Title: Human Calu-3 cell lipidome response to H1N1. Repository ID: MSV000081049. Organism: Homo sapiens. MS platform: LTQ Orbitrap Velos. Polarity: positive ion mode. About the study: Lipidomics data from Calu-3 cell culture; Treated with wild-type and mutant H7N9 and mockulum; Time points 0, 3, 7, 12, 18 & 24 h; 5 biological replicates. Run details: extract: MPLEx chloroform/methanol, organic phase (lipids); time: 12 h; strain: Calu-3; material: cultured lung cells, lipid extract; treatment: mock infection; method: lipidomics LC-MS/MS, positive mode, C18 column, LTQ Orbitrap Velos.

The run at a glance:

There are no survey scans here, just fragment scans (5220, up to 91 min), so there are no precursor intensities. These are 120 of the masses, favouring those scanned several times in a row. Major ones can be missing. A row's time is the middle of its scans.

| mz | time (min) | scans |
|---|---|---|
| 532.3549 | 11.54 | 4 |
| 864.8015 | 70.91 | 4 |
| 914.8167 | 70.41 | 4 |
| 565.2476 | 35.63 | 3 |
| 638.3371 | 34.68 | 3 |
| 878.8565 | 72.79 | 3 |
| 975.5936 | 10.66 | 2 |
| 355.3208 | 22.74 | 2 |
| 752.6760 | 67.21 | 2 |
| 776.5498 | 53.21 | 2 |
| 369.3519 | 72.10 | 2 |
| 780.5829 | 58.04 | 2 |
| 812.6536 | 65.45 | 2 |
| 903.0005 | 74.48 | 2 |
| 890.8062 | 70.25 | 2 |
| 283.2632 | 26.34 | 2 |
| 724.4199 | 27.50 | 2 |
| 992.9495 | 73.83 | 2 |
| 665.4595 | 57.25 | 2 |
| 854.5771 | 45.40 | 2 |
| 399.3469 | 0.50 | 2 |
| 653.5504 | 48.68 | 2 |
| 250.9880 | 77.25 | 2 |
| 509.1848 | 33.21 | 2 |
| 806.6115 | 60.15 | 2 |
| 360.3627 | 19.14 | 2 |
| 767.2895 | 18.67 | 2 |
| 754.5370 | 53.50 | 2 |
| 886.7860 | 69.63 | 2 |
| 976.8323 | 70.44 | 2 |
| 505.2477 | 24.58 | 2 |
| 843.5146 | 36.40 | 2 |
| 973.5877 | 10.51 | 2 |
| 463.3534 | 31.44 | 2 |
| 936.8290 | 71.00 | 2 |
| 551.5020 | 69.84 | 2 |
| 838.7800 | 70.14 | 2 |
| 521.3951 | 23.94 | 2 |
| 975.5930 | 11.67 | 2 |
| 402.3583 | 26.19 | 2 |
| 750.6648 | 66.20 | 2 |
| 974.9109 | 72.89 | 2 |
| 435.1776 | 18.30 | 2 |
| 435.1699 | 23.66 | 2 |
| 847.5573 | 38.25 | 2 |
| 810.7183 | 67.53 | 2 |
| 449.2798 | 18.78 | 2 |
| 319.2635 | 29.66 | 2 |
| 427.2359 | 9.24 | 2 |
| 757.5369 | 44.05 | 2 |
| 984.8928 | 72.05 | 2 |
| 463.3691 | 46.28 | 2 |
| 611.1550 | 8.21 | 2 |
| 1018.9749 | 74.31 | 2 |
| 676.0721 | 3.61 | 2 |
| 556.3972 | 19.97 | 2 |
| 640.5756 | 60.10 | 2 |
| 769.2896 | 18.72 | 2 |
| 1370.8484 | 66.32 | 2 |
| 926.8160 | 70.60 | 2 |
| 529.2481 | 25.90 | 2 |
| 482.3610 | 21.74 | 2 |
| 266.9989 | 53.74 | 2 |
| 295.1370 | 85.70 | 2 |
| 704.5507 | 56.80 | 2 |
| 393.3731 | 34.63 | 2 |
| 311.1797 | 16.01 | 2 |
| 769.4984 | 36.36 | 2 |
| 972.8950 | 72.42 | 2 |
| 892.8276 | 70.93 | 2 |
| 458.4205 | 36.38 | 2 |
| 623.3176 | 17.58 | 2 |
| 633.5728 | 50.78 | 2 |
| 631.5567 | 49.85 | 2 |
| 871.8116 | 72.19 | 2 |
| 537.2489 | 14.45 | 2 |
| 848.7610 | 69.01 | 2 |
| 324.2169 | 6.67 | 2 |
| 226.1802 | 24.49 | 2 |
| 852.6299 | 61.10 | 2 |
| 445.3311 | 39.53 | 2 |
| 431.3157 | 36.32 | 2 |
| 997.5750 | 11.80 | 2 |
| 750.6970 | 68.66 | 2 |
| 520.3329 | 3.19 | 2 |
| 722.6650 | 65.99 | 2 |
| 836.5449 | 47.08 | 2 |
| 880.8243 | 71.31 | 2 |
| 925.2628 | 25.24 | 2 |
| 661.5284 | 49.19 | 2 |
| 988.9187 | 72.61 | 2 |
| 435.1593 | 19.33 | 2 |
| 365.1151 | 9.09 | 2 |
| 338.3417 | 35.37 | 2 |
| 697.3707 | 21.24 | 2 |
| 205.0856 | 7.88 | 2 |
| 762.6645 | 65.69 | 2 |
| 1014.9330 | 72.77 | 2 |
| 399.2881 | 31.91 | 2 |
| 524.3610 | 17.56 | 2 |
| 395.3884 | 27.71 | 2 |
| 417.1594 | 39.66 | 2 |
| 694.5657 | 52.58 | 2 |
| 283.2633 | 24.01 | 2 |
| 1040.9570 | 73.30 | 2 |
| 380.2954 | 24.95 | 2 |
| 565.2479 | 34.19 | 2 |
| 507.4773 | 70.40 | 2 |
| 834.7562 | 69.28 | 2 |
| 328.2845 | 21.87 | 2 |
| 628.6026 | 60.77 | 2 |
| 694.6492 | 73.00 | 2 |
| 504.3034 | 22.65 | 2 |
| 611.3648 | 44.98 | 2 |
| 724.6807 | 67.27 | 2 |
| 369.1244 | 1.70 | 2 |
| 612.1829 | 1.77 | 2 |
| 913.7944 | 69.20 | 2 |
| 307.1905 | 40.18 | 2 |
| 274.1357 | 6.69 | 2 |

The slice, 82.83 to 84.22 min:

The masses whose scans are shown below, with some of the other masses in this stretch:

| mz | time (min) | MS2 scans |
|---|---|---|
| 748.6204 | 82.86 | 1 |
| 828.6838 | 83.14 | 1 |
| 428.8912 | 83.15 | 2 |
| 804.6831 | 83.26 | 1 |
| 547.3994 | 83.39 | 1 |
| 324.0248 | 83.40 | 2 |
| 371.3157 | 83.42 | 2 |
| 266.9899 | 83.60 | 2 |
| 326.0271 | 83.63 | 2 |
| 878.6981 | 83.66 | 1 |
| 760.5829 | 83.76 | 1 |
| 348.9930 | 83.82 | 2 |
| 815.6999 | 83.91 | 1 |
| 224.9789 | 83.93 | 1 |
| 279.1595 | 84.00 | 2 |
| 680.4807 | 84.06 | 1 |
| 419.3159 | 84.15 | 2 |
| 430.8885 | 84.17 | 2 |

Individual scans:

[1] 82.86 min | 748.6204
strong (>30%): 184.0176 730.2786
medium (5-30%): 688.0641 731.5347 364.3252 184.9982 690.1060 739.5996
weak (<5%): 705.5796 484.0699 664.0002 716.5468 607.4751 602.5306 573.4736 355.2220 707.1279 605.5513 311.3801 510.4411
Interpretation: Best ion formula, uncertain: C42H87NO7P+. A better scan would help confirm this.

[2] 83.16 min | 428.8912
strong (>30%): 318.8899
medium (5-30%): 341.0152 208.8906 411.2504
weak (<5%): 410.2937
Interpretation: Ion formula C9H16Cl6O4P+; adduct and structure open. A better scan would help confirm this.

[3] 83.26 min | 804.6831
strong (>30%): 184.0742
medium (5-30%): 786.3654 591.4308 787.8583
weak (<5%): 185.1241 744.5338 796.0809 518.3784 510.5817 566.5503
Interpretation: [M+H]+ of PC O-38:0, C46H94NO7P (rule-based lipid annotation). Only the total of carbons and double bonds is known.
Assigned peaks: 184.0742: C5H15NO4P+

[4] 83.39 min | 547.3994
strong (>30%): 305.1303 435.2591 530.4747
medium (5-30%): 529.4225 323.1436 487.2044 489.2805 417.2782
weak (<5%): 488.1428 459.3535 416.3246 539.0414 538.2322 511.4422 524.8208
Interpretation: Ion formula C33H55O6+; adduct and structure open. A better scan would help confirm this. Some main peaks are unassigned, so the spectrum may be mixed.

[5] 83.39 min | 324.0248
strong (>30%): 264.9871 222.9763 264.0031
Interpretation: Mass differences fit C2H4O2 to 264.0031. Formula candidates: C11H12NNaO7P+, score 0.17. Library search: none.

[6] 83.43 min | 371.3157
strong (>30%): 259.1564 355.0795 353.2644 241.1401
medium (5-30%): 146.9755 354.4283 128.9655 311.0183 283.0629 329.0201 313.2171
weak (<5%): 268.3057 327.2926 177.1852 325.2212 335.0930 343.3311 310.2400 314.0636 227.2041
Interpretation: Ion formula C22H43O4+; adduct and structure open. A better scan would help confirm this. Some main peaks are unassigned, so the spectrum may be mixed.

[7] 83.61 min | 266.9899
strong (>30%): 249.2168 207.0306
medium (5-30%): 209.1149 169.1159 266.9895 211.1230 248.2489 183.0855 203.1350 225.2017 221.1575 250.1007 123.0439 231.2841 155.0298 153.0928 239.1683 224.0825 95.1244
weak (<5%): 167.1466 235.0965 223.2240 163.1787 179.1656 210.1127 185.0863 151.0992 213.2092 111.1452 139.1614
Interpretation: Likely inorganic or metal-containing ion. A better scan would help confirm this. Confidence 0.78.

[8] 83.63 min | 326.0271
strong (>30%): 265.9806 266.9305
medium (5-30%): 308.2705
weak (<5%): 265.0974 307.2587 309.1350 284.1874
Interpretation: Likely inorganic or metal-containing ion. A better scan would help confirm this. Confidence 0.78.

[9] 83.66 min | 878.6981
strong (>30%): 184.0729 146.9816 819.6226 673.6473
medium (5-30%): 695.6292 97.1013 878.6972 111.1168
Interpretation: Mass differences fit C3H9N to 819.6226. Fragments with one fitting formula: 111.1168 C8H15+, 97.1013 C7H13+. No formula scored well. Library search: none.

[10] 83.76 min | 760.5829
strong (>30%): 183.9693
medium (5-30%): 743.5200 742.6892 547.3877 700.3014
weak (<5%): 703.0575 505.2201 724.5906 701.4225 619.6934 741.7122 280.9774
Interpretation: Best ion formula, uncertain: C42H83NO8P+. A better scan would help confirm this. Some main peaks are unassigned, so the spectrum may be mixed.

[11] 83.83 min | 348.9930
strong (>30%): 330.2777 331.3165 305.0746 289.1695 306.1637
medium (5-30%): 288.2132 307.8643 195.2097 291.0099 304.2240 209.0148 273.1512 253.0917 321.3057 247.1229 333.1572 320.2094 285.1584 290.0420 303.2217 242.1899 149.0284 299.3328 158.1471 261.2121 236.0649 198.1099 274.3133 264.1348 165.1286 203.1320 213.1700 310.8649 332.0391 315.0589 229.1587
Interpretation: Likely inorganic or metal-containing ion. A better scan would help confirm this. Confidence 0.78.

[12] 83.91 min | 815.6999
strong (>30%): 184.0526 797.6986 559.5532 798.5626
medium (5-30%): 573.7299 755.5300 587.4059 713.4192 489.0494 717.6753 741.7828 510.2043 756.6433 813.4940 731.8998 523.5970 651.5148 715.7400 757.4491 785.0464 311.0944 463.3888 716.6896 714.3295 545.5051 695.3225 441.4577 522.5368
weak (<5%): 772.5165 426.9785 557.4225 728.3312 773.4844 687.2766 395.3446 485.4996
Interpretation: Tentatively the lipid PE-Cer 45:1;O2 (C47H95N2O6P, [M+H]+).

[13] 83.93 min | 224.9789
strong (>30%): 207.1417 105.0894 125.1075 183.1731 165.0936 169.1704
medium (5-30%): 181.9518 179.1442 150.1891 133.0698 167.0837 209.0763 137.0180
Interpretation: No formula scored well. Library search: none.

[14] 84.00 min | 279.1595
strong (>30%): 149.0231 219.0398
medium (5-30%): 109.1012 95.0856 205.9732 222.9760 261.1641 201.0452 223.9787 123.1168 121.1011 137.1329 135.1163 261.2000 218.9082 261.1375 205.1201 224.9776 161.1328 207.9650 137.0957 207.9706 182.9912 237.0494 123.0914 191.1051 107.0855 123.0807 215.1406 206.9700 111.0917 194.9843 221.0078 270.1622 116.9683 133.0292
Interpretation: [M+H]+ of C16H22O4; a weak lead is Dibutyl phthalate, CCCCOC(=O)c1ccccc1C(=O)OCCCC or something close to it.

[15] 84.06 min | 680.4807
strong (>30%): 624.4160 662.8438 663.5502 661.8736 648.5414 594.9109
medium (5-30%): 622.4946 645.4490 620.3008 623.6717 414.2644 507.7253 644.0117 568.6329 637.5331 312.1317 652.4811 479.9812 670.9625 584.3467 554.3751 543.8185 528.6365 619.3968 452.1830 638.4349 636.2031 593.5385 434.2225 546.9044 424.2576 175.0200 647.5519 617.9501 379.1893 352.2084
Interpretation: Best ion formula, uncertain: C42H67NO4P+. This ion alone may not settle the call.

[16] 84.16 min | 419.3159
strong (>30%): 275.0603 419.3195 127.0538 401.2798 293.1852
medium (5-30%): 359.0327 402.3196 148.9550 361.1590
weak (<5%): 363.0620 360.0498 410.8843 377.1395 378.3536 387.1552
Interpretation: Best ion formula, uncertain: C26H43O4+. A better scan would help confirm this. Some main peaks are unassigned, so the spectrum may be mixed.

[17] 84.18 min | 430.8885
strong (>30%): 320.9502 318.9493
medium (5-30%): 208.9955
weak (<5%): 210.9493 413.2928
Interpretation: Likely inorganic or metal-containing ion. A better scan would help confirm this. Confidence 0.78.

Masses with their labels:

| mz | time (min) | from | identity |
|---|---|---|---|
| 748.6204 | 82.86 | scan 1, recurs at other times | tentatively C42H87NO7P+ (perhaps background, or a peak's tail) |
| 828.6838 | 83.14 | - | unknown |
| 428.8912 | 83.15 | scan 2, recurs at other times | probably C9H16Cl6O4P+ (perhaps background, or a peak's tail) |
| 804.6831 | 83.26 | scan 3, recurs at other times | PC O-38:0, C46H94NO7P [M+H]+ (perhaps background, or a peak's tail) |
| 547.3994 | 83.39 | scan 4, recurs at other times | probably C33H55O6+ (the spectrum may be mixed) (perhaps background, or a peak's tail) |
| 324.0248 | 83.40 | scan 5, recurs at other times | unknown (perhaps background, or a peak's tail) |
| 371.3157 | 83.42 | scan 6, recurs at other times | probably C22H43O4+ (the spectrum may be mixed) (perhaps background, or a peak's tail) |
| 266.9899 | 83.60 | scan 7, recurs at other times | probably an inorganic or metal-containing ion (perhaps background, or a peak's tail) |
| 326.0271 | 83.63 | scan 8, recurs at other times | probably an inorganic or metal-containing ion (perhaps background, or a peak's tail) |
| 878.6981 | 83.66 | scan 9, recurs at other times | unknown (perhaps background, or a peak's tail) |
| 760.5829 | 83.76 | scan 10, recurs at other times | tentatively C42H83NO8P+ (the spectrum may be mixed) (perhaps background, or a peak's tail) |
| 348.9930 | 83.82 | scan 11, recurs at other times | probably an inorganic or metal-containing ion (perhaps background, or a peak's tail) |
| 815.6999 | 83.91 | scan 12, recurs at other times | tentatively PE-Cer 45:1;O2, C47H95N2O6P [M+H]+ (perhaps background, or a peak's tail) |
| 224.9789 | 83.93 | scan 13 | unknown |
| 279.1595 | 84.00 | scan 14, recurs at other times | tentatively Dibutyl phthalate or an isomer, C16H22O4 [M+H]+, usually a lab contaminant (perhaps background, or a peak's tail) |
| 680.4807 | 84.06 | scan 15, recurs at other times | tentatively C42H67NO4P+ (perhaps background, or a peak's tail) |
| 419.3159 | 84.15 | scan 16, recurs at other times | tentatively C26H43O4+ (the spectrum may be mixed) (perhaps background, or a peak's tail) |
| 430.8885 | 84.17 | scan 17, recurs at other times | probably an inorganic or metal-containing ion (perhaps background, or a peak's tail) |